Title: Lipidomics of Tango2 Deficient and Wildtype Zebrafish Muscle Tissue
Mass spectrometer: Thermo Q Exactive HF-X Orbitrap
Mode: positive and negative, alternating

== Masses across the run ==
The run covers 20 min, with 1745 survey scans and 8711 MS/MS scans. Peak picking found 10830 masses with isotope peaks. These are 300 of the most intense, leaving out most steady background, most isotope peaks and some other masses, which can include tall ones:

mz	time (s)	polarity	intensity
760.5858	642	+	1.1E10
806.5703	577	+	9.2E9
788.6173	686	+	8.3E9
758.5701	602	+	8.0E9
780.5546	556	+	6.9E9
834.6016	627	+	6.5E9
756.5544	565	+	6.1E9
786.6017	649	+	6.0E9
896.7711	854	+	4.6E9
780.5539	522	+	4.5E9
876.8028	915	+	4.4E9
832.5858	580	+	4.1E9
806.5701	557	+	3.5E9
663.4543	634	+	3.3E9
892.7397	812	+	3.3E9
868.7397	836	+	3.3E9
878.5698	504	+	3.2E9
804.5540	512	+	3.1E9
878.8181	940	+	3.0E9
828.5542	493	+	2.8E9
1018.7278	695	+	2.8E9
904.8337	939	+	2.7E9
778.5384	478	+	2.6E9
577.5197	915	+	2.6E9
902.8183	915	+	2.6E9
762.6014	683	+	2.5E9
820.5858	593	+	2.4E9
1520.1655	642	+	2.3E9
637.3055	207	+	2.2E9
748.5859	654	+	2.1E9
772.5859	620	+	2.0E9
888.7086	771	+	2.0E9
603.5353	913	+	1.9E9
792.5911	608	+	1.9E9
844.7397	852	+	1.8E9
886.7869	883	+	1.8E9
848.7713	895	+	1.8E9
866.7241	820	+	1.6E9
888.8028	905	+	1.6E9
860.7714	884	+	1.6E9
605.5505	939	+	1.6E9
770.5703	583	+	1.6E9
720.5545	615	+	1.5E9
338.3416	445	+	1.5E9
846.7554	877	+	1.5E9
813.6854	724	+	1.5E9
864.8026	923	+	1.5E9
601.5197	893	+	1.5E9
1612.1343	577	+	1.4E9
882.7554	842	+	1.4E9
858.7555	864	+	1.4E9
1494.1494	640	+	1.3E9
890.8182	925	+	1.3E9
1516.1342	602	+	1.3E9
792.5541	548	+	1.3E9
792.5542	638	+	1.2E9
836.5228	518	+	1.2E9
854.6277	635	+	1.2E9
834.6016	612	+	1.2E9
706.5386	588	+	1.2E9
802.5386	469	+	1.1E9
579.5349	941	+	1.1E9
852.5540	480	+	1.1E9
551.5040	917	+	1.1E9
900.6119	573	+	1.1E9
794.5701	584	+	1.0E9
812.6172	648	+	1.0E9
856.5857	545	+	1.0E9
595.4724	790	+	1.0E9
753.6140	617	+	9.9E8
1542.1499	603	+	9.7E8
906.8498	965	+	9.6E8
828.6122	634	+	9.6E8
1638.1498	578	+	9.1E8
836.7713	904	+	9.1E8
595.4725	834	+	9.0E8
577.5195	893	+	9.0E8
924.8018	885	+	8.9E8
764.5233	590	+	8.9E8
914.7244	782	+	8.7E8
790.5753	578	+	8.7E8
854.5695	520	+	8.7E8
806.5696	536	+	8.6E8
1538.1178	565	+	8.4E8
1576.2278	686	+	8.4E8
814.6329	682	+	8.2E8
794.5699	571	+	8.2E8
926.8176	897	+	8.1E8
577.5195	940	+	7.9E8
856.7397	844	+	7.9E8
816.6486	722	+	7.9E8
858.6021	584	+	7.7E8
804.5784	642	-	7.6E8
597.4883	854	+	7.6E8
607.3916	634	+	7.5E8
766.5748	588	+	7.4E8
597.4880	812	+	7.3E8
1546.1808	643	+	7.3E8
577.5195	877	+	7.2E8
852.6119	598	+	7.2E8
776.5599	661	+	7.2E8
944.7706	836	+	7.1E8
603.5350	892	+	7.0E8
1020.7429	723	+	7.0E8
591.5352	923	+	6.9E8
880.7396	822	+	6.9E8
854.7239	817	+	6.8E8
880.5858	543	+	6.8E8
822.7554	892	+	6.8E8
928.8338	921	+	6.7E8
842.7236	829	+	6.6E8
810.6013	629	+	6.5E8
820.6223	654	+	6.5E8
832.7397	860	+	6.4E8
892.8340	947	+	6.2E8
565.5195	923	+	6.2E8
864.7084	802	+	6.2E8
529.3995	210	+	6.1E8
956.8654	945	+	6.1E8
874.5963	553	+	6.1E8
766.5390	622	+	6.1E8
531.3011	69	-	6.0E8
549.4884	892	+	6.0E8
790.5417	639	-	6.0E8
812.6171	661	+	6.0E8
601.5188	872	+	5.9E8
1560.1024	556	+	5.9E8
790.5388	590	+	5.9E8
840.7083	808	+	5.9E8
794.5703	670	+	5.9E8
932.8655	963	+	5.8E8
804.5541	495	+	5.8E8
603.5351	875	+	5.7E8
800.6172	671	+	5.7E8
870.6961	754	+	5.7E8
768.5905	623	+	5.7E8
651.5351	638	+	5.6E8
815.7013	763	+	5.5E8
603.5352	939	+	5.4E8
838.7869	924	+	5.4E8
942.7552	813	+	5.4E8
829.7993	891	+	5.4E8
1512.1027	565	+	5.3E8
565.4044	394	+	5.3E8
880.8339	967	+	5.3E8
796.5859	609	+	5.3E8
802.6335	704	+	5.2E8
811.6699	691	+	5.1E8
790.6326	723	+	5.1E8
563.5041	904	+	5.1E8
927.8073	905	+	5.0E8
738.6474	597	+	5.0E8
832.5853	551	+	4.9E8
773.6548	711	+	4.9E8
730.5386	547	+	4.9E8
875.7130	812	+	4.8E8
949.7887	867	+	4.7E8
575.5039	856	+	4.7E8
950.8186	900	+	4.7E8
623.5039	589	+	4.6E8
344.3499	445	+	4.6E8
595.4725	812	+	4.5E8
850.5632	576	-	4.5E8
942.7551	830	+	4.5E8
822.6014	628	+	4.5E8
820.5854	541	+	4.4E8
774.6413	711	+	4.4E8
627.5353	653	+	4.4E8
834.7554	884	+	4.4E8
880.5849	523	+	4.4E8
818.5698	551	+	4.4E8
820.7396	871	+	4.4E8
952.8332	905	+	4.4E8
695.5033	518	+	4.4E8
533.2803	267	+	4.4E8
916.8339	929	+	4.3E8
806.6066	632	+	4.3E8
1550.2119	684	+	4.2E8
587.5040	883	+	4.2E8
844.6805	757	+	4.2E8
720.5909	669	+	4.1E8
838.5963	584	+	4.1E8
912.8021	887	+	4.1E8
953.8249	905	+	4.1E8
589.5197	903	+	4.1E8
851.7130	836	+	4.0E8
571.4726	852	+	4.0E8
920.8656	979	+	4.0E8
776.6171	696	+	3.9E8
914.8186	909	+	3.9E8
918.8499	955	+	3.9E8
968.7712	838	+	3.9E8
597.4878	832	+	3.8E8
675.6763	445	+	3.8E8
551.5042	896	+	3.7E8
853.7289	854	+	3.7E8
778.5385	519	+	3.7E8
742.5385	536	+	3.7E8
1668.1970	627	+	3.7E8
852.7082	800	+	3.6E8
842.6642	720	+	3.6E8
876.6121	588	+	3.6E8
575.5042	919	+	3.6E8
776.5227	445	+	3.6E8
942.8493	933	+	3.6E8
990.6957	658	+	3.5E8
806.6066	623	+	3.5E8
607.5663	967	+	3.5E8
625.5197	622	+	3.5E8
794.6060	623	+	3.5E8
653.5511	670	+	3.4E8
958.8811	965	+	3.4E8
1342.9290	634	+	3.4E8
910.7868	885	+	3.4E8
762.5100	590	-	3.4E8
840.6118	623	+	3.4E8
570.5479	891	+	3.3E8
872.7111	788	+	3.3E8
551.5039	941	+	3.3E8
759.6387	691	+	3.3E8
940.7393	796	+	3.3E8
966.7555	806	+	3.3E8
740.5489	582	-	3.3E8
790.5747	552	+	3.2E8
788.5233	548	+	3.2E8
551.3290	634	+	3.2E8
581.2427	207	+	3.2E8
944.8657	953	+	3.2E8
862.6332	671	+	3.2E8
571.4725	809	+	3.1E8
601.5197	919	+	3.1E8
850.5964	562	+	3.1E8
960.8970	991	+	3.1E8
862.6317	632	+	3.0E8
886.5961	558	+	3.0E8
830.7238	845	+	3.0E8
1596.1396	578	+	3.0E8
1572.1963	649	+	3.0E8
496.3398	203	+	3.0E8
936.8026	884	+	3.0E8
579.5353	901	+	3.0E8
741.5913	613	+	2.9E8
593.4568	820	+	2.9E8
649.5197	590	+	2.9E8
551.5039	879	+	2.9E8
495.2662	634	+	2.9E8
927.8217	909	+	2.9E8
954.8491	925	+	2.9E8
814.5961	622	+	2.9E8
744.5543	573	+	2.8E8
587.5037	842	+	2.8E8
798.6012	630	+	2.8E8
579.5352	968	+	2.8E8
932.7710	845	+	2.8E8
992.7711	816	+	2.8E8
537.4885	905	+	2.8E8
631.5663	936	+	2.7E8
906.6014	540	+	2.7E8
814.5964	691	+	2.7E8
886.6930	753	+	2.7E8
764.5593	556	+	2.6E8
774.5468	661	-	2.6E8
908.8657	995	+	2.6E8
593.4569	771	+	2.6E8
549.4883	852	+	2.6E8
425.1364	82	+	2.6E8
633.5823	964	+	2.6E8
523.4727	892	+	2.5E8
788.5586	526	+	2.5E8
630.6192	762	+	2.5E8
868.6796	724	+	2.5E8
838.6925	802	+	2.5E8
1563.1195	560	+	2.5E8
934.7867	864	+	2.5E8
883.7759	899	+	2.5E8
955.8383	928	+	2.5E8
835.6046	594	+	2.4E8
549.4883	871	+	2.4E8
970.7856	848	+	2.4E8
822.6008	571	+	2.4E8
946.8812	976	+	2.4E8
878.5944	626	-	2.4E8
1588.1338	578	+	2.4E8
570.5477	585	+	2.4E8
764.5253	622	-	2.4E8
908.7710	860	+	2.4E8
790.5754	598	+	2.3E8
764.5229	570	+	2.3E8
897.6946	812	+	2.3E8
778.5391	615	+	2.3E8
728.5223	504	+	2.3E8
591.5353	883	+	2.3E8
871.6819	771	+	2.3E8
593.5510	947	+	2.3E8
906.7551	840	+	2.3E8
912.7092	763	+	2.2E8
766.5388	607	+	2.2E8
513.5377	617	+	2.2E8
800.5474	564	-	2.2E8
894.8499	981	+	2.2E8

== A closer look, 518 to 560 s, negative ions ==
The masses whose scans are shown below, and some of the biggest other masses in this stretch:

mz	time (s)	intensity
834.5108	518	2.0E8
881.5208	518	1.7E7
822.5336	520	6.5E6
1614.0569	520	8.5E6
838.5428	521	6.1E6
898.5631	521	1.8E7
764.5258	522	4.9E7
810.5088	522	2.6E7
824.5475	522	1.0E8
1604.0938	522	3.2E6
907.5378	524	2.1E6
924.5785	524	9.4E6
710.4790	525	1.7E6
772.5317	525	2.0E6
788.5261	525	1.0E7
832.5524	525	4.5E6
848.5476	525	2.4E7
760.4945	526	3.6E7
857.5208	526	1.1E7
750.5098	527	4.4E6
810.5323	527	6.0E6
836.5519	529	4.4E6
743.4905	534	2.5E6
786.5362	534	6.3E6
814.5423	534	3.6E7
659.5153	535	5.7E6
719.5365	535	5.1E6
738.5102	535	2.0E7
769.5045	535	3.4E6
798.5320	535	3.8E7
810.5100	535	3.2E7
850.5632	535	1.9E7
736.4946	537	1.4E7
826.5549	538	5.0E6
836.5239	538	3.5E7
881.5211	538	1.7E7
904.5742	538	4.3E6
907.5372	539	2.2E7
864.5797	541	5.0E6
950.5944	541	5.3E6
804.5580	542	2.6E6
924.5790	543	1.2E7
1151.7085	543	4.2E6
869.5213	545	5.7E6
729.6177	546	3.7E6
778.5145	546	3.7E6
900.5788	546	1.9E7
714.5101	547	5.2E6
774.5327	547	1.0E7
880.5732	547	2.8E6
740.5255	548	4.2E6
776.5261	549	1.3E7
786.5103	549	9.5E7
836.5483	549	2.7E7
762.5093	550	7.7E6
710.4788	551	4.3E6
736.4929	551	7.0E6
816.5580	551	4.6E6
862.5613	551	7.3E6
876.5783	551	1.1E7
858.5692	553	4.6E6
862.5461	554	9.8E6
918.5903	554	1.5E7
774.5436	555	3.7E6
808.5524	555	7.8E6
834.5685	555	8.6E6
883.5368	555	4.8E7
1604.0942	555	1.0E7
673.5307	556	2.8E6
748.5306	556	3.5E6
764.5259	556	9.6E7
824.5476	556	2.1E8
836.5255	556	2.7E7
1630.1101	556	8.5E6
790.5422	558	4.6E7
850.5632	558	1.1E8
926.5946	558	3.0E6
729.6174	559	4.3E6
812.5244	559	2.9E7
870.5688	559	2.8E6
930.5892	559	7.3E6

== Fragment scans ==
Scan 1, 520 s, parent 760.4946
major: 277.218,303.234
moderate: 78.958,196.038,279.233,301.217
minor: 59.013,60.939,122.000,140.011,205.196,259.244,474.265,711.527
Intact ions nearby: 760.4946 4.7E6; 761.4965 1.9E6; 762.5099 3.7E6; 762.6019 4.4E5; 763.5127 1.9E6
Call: Level 3: PE 18:3_20:4 | C43H72NO8P | [M-H]-.
Peak assignments:
- 140.011: C6H4O4-•
- 196.038: C5H11NO5P-
- 259.244: C19H31-
- 277.218: C18H29O2-
- 303.234: C20H31O2-
- 474.265: C23H41NO7P-

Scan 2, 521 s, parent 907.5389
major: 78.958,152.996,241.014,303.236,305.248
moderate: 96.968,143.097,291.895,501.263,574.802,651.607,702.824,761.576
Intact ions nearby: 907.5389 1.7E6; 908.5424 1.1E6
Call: The fragments point to phosphatidylinositol: PI 20:3_20:4, C49H81O13P, [M-H]-.
Peak assignments:
- 152.996: C3H6O5P-
- 501.263: C25H42O8P-

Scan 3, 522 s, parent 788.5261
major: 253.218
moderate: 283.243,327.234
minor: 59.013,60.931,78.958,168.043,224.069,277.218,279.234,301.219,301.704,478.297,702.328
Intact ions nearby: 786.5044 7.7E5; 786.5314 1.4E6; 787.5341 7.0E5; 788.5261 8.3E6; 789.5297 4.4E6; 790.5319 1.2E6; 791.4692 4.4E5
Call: Likely formula C45H76NO8P ([M-H]-, ion C45H75NO8P-). Confidence 0.96. Likely class: Glycerophospholipids.
Peak assignments:
- 168.043: C4H11NO4P-
- 224.069: C7H15NO5P-
- 253.218: C16H29O2-
- 277.218: C18H29O2-
- 279.234: C18H31O2-
- 301.219: C20H29O2-
- 327.234: C22H31O2-
Chance of each structure for C45H76NO8P [M-H]-:
- CCC=CCC=CCC=CCC=CCC=CCC=CCCC(=O)OC(COC(=O)CCCCCCCC=CCCCCCC)COP(=O)(O)OCCN(C)C (25%)
- CCC=CCC=CCC=CCC=CCC=CCC=CCCC(=O)OCC(COP(=O)(O)OCCN(C)C)OC(=O)CCCCCCCC=CCCCCCC (20%)
- something else (55%)

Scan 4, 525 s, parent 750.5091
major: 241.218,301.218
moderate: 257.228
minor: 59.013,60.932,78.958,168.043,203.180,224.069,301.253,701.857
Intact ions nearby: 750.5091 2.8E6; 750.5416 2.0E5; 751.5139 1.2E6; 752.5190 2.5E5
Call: Likely formula C42H74NO8P ([M-H]-, ion C42H73NO8P-). Confidence 0.98. Likely class: Glycerophospholipids.
Peak assignments:
- 168.043: C4H11NO4P-
- 224.069: C7H15NO5P-
- 241.218: C15H29O2-
- 257.228: C19H29-
- 301.218: C20H29O2-
Chance of each structure for C42H74NO8P [M-H]-:
- PE-NMe2(15:0/20:5(5Z,8Z,11Z,14Z,17Z)), CCC=CCC=CCC=CCC=CCC=CCCCC(=O)OC(COC(=O)CCCCCCCCCCCCCC)COP(=O)(O)OCCN(C)C (24%)
- PE-NMe2(20:5(5Z,8Z,11Z,14Z,17Z)/15:0), CCC=CCC=CCC=CCC=CCC=CCCCC(=O)OCC(COP(=O)(O)OCCN(C)C)OC(=O)CCCCCCCCCCCCCC (23%)
- something else (53%)

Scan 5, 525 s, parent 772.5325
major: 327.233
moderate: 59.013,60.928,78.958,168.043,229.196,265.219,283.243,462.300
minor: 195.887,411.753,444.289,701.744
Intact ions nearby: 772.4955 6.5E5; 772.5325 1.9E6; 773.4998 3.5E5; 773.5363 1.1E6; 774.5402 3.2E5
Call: Likely formula C45H76NO7P ([M-H]-, ion C45H75NO7P-). Confidence 0.96. Likely class: Glycerophospholipids.
Peak assignments:
- 168.043: C8H8O4-•
- 229.196: C17H25-
- 265.219: C17H29O2-
- 327.233: C15H36O5P-
- 462.300: C23H45NO6P-

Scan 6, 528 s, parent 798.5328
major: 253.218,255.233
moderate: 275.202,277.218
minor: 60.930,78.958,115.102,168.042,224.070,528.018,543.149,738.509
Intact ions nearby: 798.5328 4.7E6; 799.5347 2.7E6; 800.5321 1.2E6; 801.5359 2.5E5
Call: [M+HCOO]- of PC 34:4, C42H76NO8P (rule-based lipid annotation).
Peak assignments:
- 224.070: C7H15NO5P-
- 253.218: C16H29O2-
- 255.233: C16H31O2-
- 277.218: C18H29O2-
- 738.509: C41H73NO8P-

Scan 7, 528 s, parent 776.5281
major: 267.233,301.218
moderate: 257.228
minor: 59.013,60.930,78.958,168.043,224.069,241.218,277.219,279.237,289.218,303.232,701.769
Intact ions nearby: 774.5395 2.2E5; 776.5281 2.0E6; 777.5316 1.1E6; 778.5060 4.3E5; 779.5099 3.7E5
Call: Likely formula C44H76NO8P ([M-H]-, ion C44H75NO8P-). Confidence 0.95. Likely class: Glycerophospholipids.
Peak assignments:
- 168.043: C4H11NO4P-
- 241.218: C15H29O2-
- 257.228: C19H29-
- 267.233: C17H31O2-
- 277.219: C18H29O2-
- 289.218: C19H29O2-
- 301.218: C20H29O2-
Chance of each structure for C44H76NO8P [M-H]-:
- CCC=CCC=CCC=CCC=CCC=CCCCC(=O)OC(COC(=O)CCCCCCCC=CCCCCCCC)COP(=O)(O)OCCN(C)C (in silico) (13%)
- CCC=CCC=CCC=CCC=CCC=CCCCC(=O)OCC(COP(=O)(O)OCCN(C)C)OC(=O)CCCCCCCC=CCCCCCCC (in silico) (3%)
- something else (84%)

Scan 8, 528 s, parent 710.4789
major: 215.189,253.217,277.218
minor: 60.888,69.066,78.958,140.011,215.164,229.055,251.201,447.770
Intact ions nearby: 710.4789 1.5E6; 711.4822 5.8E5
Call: phosphatidylethanolamine; PE 16:1_18:3; C39H70NO8P; [M-H]-.
Peak assignments:
- 253.217: C16H29O2-
- 277.218: C18H29O2-

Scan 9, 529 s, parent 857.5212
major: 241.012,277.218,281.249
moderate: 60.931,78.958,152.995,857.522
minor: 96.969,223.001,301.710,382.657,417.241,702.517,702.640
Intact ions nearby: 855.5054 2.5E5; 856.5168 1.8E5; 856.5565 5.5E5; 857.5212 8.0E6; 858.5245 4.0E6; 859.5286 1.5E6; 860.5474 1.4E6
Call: Level 3: PI 18:1_18:3 | C45H79O13P | [M-H]-. Chain lengths come from the fragments; sn-positions and double-bond positions are open.
Peak assignments:
- 241.012: C6H10O8P-
- 277.218: C18H29O2-
- 281.249: C18H33O2-
- 857.522: C45H78O13P- (precursor)

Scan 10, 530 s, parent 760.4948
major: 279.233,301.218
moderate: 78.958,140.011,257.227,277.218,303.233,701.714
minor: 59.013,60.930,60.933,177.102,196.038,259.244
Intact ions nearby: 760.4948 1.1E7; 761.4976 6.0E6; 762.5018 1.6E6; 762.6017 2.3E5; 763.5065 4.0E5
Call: [M-H]- of PE 38:7, C43H72NO8P (rule-based lipid annotation).
Peak assignments:
- 140.011: C6H4O4-•
- 259.244: C19H31-
- 277.218: C18H29O2-
- 279.233: C18H31O2-
- 301.218: C20H29O2-
- 303.233: C20H31O2-

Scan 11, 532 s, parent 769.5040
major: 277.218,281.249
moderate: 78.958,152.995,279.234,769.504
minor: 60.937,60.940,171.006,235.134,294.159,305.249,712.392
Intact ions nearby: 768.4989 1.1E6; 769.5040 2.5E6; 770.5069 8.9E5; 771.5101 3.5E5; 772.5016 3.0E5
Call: Likely formula C42H75O10P ([M-H]-, ion C42H74O10P-). Confidence 0.94. Likely class: Glycerophospholipids.
Peak assignments:
- 277.218: C18H29O2-
- 279.234: C18H31O2-
- 281.249: C18H33O2-
- 305.249: C20H33O2-
- 769.504: C42H74O10P- (precursor)

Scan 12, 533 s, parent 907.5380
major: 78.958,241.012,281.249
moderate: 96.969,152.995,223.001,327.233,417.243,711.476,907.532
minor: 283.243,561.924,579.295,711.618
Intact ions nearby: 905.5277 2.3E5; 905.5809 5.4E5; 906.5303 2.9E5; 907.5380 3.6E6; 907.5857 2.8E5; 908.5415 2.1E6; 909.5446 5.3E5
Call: Level 3: PI 18:1_22:6 | C49H81O13P | [M-H]-.
Peak assignments:
- 241.012: C6H10O8P-
- 327.233: C15H36O5P-
- 417.243: C21H38O6P-
- 579.295: C27H48O11P-
- 907.532: C49H80O13P- (precursor)

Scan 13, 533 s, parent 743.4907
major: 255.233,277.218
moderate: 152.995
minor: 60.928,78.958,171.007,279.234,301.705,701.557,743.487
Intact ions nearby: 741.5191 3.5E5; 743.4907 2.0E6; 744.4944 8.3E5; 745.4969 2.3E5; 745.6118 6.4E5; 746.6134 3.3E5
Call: Fragments are those of a phosphatidylglycerol (or its isomer BMP). Mass fits PG 16:0_18:3, C40H73O10P, as [M-H]-.
Peak assignments:
- 171.007: C3H8O6P-
- 255.233: C16H31O2-
- 277.218: C18H29O2-
- 279.234: C18H31O2-
- 743.487: C40H72O10P- (precursor)

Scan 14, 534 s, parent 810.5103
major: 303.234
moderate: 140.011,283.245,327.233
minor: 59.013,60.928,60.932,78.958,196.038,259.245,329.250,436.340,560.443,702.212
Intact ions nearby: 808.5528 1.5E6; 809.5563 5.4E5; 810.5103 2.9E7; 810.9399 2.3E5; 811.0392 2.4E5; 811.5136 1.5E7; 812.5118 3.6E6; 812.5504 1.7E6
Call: phosphatidylethanolamine; PE 20:4_22:6; C47H74NO8P; [M-H]-.
Peak assignments:
- 140.011: C6H4O4-•
- 196.038: C5H11NO5P-
- 259.245: C19H31-
- 283.245: C21H31-
- 303.234: C20H31O2-
- 329.250: C22H33O2-

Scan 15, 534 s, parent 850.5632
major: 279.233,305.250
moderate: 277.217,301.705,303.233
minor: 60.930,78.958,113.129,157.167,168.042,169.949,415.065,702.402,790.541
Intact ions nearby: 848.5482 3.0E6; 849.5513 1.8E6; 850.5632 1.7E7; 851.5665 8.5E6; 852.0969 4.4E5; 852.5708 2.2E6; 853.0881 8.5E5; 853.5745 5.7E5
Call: PC 38:6, C46H80NO8P, [M+HCOO]-; phosphatidylcholine by its class-specific fragments.
Peak assignments:
- 169.949: CHNO7P-
- 279.233: C18H31O2-
- 303.233: C20H31O2-
- 305.250: C20H33O2-
- 790.541: C45H77NO8P-

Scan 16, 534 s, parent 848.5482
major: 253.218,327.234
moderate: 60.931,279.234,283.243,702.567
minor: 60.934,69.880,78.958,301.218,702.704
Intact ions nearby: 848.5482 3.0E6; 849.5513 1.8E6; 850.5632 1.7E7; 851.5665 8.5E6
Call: Likely formula C46H78NO8P ([M+HCOO]-, ion C47H79NO10P-). Confidence 0.95. Likely class: Glycerophospholipids.
Peak assignments:
- 253.218: C16H29O2-
- 279.234: C18H31O2-
- 301.218: C20H29O2-
- 327.234: C22H31O2-

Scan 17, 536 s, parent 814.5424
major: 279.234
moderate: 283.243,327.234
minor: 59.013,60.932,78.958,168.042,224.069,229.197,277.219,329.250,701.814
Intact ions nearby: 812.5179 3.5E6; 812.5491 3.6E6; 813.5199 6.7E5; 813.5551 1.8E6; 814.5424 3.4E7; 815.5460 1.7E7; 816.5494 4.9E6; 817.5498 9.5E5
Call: Likely formula C47H78NO8P ([M-H]-, ion C47H77NO8P-). Confidence 0.98. Likely class: Glycerophospholipids.
Peak assignments:
- 229.197: C17H25-
- 277.219: C18H29O2-
- 279.234: C18H31O2-
- 283.243: C21H31-
- 327.234: C22H31O2-
- 329.250: C22H33O2-

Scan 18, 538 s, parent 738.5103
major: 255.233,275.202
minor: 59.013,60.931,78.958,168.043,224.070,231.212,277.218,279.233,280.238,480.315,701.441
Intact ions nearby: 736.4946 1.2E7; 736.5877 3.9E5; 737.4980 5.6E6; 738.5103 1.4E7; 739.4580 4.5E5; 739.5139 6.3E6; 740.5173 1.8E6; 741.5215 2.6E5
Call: Likely formula C41H74NO8P ([M-H]-, ion C41H73NO8P-). Confidence 0.97. Likely class: Glycerophospholipids.
Peak assignments:
- 168.043: C4H11NO4P-
- 224.070: C7H15NO5P-
- 231.212: C17H27-
- 255.233: C16H31O2-
- 275.202: C18H27O2-
- 277.218: C18H29O2-
- 279.233: C18H31O2-
Chance of each structure for C41H74NO8P [M-H]-:
- CCC=CCC=CCC=CCC=CCCCCC(=O)OC(COC(=O)CCCCCCCCCCCCCCC)COP(=O)(O)OCCN(C)C (20%)
- CCC=CCC=CCC=CCC=CCCCCC(=O)OCC(COP(=O)(O)OCCN(C)C)OC(=O)CCCCCCCCCCCCCCC (19%)
- something else (61%)

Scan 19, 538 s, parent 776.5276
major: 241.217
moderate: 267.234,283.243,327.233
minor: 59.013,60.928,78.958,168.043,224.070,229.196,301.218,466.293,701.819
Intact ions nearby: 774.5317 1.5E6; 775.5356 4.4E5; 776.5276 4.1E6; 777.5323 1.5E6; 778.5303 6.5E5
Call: Likely formula C44H76NO8P ([M-H]-, ion C44H75NO8P-). Confidence 0.94. Likely class: Glycerophospholipids.
Peak assignments:
- 168.043: C4H11NO4P-
- 224.070: C7H15NO5P-
- 229.196: C17H25-
- 241.217: C15H29O2-
- 267.234: C17H31O2-
- 301.218: C20H29O2-
- 327.233: C15H36O5P-
Chance of each structure for C44H76NO8P [M-H]-:
- CCC=CCC=CCC=CCC=CCC=CCC=CCCC(=O)OCC(COP(=O)(O)OCCN(C)C)OC(=O)CCCCCCCCCCCCCC (18%)
- CCC=CCC=CCC=CCC=CCC=CCC=CCCC(=O)OC(COC(=O)CCCCCCCCCCCCCC)COP(=O)(O)OCCN(C)C (17%)
- something else (65%)

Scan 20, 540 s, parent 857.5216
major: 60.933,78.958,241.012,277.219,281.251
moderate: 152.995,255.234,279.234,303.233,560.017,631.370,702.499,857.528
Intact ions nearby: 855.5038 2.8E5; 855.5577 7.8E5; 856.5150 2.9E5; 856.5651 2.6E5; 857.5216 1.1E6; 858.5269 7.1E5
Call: [M-H]- of PI 36:4, C45H79O13P (rule-based lipid annotation).
Peak assignments:
- 241.012: C6H10O8P-
- 255.234: C16H31O2-
- 277.219: C18H29O2-
- 279.234: C18H31O2-
- 281.251: C18H33O2-
- 303.233: C20H31O2-
- 857.528: C45H78O13P- (precursor)

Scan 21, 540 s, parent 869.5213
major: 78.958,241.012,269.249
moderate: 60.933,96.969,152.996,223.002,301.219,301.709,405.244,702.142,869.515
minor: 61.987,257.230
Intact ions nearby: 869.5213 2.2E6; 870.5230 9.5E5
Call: The fragments point to phosphatidylinositol: PI 17:0_20:5, C46H79O13P, [M-H]-.
Peak assignments:
- 96.969: H2O4P-
- 152.996: C3H6O5P-
- 223.002: C6H8O7P-
- 241.012: C6H10O8P-
- 269.249: C17H33O2-
- 301.219: C20H29O2-
- 405.244: C20H38O6P-
- 869.515: C46H78O13P- (precursor)

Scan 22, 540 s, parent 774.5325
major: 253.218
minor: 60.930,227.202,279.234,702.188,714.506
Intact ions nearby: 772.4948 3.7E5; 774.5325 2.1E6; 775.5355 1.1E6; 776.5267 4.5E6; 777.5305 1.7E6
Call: phosphatidylcholine; PC 16:1_16:1; C40H76NO8P; [M+HCOO]-.
Peak assignments:
- 227.202: C14H27O2-
- 253.218: C16H29O2-
- 279.234: C18H31O2-

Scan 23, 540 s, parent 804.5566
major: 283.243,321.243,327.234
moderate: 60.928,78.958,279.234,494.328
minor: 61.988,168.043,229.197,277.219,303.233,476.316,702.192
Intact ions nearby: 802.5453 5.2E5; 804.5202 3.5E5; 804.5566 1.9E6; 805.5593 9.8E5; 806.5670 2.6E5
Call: Best ion formula, uncertain: C46H79NO8P-. Confidence 0.69. Likely class: Glycerophospholipids.
Peak assignments:
- 168.043: C4H11NO4P-
- 229.197: C17H25-
- 277.219: C18H29O2-
- 279.234: C18H31O2-
- 327.234: C22H31O2-
- 476.316: C24H47NO6P-

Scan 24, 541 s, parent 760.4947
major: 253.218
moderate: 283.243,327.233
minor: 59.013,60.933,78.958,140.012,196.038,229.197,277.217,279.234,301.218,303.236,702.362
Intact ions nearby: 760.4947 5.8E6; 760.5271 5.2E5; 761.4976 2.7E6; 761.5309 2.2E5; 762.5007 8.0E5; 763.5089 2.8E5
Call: Fragments are those of a phosphatidylethanolamine. Mass fits PE 16:1_22:6, C43H72NO8P, as [M-H]-.
Peak assignments:
- 140.012: C2H7NO4P-
- 229.197: C17H25-
- 253.218: C16H29O2-
- 279.234: C18H31O2-
- 301.218: C20H29O2-
- 327.233: C22H31O2-

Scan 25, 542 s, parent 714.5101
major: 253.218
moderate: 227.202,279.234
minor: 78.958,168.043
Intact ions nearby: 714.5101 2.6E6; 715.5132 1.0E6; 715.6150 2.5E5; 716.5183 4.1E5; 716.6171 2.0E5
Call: Likely formula C39H74NO8P ([M-H]-, ion C39H73NO8P-). Confidence 0.98. Likely class: Glycerophospholipids.
Peak assignments:
- 168.043: C4H11NO4P-
- 227.202: C14H27O2-
- 253.218: C16H29O2-
- 279.234: C18H31O2-
Chance of each structure for C39H74NO8P [M-H]-:
- CCCCCCC=CCCCCCCCC(=O)OCC(COP(=O)(O)OCCN(C)C)OC(=O)CCCCCCCC=CCCCCCC (22%)
- something else (78%)

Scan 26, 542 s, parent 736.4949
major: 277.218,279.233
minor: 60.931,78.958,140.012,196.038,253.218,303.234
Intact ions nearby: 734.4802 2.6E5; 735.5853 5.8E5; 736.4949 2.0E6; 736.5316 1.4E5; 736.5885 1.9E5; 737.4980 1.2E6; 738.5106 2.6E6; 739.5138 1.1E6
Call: [M-H]- of PE 18:2_18:3, C41H72NO8P (rule-based lipid annotation).
Peak assignments:
- 140.012: C2H7NO4P-
- 196.038: C5H11NO5P-
- 253.218: C16H29O2-
- 277.218: C18H29O2-
- 279.233: C18H31O2-
- 303.234: C20H31O2-

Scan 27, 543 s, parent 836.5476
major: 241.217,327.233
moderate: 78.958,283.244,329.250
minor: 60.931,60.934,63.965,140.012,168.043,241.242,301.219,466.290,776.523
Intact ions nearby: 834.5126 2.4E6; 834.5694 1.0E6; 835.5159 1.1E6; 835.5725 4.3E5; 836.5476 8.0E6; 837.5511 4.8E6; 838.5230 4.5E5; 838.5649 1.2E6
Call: [M+HCOO]- of PC 15:0_22:6, C45H78NO8P (rule-based lipid annotation).
Peak assignments:
- 140.012: C2H7NO4P-
- 168.043: C4H11NO4P-
- 283.244: C21H31-
- 301.219: C20H29O2-
- 327.233: C22H31O2-
- 329.250: C22H33O2-

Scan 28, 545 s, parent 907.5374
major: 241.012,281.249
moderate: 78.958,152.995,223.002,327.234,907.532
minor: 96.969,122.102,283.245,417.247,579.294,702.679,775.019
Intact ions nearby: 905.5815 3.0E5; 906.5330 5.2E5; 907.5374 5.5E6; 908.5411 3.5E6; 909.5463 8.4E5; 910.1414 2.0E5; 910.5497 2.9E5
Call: PI 18:1_22:6, C49H81O13P, [M-H]-; phosphatidylinositol by its class-specific fragments. Double-bond positions are not determined.
Peak assignments:
- 223.002: C6H8O7P-
- 241.012: C6H10O8P-
- 281.249: C18H33O2-
- 283.245: C21H31-
- 327.234: C22H31O2-
- 907.532: C49H80O13P- (precursor)

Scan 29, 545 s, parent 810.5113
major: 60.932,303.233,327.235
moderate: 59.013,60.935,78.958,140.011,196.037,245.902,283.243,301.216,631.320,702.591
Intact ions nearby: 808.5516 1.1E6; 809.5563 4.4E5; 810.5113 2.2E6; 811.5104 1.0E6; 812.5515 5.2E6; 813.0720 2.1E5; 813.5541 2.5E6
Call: Fragments are those of a phosphatidylethanolamine. Mass fits PE 20:4_22:6, C47H74NO8P, as [M-H]-. Chain lengths come from the fragments; sn-positions and double-bond positions are open.
Peak assignments:
- 283.243: C21H31-
- 327.235: C22H31O2-

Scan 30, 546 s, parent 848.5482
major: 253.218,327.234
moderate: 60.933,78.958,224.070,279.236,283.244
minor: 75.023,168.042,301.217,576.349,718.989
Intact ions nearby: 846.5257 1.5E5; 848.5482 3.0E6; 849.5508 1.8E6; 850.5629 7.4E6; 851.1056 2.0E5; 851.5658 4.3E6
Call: The ion is C47H79NO10P-. Confidence 0.98. Likely class: Glycerophospholipids.
Peak assignments:
- 224.070: C7H15NO5P-
- 253.218: C16H29O2-
- 283.244: C21H31-
- 327.234: C22H31O2-
- 576.349: C32H51NO6P-

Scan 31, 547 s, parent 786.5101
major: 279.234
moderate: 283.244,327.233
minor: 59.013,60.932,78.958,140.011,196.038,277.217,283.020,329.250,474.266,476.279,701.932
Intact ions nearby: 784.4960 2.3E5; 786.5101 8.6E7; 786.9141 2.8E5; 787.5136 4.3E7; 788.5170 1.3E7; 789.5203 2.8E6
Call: [M-H]- of PE 18:2_22:6, C45H74NO8P (rule-based lipid annotation). Chain lengths come from the fragments; sn-positions and double-bond positions are open.
Peak assignments:
- 140.011: C6H4O4-•
- 196.038: C5H11NO5P-
- 279.234: C18H31O2-
- 283.244: C21H31-
- 327.233: C22H31O2-
- 329.250: C22H33O2-
- 474.266: C23H41NO7P-
- 476.279: C23H43NO7P-

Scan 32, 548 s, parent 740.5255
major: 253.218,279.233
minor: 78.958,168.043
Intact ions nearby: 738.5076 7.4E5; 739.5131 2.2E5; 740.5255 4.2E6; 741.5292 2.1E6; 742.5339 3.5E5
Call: Likely formula C41H76NO8P ([M-H]-, ion C41H75NO8P-). Confidence 0.94. Likely class: Glycerophospholipids.
Peak assignments:
- 253.218: C16H29O2-
- 279.233: C18H31O2-
Chance of each structure for C41H76NO8P [M-H]-:
- CCCCCC=CCC=CCCCCCCCC(=O)OCC(COP(=O)(O)OCCN(C)C)OC(=O)CCCCCCCC=CCCCCCC (13%)
- CCCCCC=CCC=CCCCCCCCC(=O)OC(COC(=O)CCCCCCCC=CCCCCCC)COP(=O)(O)OCCN(C)C (5%)
- something else (82%)

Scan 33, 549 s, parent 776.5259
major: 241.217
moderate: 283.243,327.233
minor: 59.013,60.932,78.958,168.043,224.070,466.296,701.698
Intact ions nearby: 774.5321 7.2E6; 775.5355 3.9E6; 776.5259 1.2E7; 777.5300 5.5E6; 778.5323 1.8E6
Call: Likely formula C44H76NO8P ([M-H]-, ion C44H75NO8P-). Confidence 0.93. Likely class: Glycerophospholipids.
Peak assignments:
- 168.043: C8H8O4-•
- 224.070: C7H15NO5P-
- 241.217: C15H29O2-
- 283.243: C21H31-
- 327.233: C22H31O2-
- 466.296: C22H45NO7P-
Chance of each structure for C44H76NO8P [M-H]-:
- CCC=CCC=CCC=CCC=CCC=CCC=CCCC(=O)OCC(COP(=O)(O)OCCN(C)C)OC(=O)CCCCCCCCCCCCCC (18%)
- CCC=CCC=CCC=CCC=CCC=CCC=CCCC(=O)OC(COC(=O)CCCCCCCCCCCCCC)COP(=O)(O)OCCN(C)C (17%)
- something else (65%)

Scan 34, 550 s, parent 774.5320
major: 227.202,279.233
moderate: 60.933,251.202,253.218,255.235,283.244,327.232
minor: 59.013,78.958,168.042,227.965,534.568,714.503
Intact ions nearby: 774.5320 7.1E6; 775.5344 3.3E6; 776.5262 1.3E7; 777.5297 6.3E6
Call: Likely formula C40H76NO8P ([M+HCOO]-, ion C41H77NO10P-). Confidence 0.92. Likely class: Glycerophospholipids.
Peak assignments:
- 253.218: C16H29O2-
- 255.235: C16H31O2-
- 279.233: C18H31O2-
- 283.244: C21H31-
- 327.232: C15H36O5P-

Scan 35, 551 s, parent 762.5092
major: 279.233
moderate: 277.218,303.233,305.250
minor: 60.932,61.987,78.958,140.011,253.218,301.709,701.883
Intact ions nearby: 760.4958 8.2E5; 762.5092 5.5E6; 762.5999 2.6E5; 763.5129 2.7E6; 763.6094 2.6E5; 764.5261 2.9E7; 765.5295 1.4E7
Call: [M-H]- of PE 38:6, C43H74NO8P (rule-based lipid annotation).
Peak assignments:
- 253.218: C16H29O2-
- 277.218: C18H29O2-
- 279.233: C18H31O2-
- 303.233: C20H31O2-
- 305.250: C20H33O2-

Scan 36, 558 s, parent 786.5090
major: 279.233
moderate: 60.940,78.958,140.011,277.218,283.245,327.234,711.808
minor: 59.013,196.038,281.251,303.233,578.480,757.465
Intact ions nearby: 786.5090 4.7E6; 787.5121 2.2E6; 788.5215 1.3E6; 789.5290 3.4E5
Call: Fragments are those of a phosphatidylethanolamine. Mass fits PE 18:2_22:6, C45H74NO8P, as [M-H]-.
Peak assignments:
- 140.011: C6H4O4-•
- 196.038: C5H11NO5P-
- 277.218: C18H29O2-
- 279.233: C18H31O2-
- 281.251: C18H33O2-
- 283.245: C21H31-
- 303.233: C20H31O2-
- 327.234: C22H31O2-
- 578.480: C35H64NO5-

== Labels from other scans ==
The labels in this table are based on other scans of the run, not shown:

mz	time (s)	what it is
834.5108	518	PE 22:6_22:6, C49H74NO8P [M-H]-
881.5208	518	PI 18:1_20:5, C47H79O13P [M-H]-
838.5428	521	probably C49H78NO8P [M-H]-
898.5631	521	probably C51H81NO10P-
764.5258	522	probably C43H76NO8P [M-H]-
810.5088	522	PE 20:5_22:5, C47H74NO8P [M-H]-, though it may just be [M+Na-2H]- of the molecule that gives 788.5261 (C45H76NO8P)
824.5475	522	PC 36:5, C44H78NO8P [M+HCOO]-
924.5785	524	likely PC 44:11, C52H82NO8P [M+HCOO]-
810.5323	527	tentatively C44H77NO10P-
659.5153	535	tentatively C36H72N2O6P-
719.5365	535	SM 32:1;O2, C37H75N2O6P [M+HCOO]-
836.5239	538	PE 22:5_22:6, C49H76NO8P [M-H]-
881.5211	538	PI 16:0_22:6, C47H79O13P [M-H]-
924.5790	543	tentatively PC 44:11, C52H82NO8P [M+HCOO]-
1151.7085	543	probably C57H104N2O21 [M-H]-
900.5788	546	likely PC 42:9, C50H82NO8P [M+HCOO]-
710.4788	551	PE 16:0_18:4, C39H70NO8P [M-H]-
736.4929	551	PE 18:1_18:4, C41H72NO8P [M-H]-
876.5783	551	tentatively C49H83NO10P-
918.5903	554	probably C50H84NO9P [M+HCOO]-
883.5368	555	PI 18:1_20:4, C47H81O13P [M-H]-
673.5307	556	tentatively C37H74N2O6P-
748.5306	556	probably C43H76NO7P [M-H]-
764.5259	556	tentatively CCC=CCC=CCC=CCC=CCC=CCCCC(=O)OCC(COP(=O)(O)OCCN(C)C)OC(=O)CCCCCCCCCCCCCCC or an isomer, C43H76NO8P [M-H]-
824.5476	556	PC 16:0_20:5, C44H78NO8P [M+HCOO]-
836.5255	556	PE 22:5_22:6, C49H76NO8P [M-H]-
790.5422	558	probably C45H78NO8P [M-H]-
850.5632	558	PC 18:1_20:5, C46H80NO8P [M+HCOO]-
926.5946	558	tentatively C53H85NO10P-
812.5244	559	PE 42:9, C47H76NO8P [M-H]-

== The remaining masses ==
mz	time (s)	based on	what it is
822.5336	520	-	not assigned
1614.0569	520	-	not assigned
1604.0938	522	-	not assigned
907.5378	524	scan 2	PI 20:3_20:4, C49H81O13P [M-H]-
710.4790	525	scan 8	PE 16:1_18:3, C39H70NO8P [M-H]-
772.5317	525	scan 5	probably C45H76NO7P [M-H]-
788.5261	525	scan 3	probably C45H76NO8P [M-H]-
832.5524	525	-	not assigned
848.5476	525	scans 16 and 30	probably C46H78NO8P [M+HCOO]-
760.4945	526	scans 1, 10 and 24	PE 18:3_20:4, C43H72NO8P [M-H]-
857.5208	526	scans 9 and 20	PI 18:1_18:3, C45H79O13P [M-H]-
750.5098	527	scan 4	probably C42H74NO8P [M-H]-
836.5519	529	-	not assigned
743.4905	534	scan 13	PG 16:0_18:3 or its isomer BMP, C40H73O10P [M-H]-
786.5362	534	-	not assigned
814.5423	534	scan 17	probably C47H78NO8P [M-H]-
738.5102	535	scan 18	probably C41H74NO8P [M-H]-
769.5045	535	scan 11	probably C42H75O10P [M-H]-
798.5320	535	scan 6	PC 34:4, C42H76NO8P [M+HCOO]-
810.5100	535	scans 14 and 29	PE 20:4_22:6, C47H74NO8P [M-H]-
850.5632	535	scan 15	PC 38:6, C46H80NO8P [M+HCOO]-
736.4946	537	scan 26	PE 18:2_18:3, C41H72NO8P [M-H]-
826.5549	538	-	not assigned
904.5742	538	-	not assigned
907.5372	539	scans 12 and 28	PI 18:1_22:6, C49H81O13P [M-H]-
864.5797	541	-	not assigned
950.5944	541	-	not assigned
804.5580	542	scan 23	tentatively C46H79NO8P-
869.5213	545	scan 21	PI 17:0_20:5, C46H79O13P [M-H]-
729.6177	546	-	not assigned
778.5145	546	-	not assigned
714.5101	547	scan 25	probably C39H74NO8P [M-H]-
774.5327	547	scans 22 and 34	PC 16:1_16:1, C40H76NO8P [M+HCOO]-
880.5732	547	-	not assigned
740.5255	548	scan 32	probably C41H76NO8P [M-H]-
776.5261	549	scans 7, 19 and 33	probably C44H76NO8P [M-H]-
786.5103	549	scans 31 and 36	PE 18:2_22:6, C45H74NO8P [M-H]-
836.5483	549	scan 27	PC 15:0_22:6, C45H78NO8P [M+HCOO]-
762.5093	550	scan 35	PE 38:6, C43H74NO8P [M-H]-
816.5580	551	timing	probably [M-H]- of the molecule that gives 876.5783 (tentatively C47H80NO8P)
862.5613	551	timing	probably [M+HCOO]- of the molecule that gives 876.5783 (tentatively C47H80NO8P)
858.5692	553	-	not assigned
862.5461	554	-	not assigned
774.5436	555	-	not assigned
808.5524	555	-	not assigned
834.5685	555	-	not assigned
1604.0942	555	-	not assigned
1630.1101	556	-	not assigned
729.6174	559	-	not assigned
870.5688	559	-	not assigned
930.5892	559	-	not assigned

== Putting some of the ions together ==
- At 551 s, 3 masses probably come from one molecule, C47H80NO8P: 876.5783 [M+CH3COO]-, 816.5580 [M-H]- and 862.5613 [M+HCOO]-.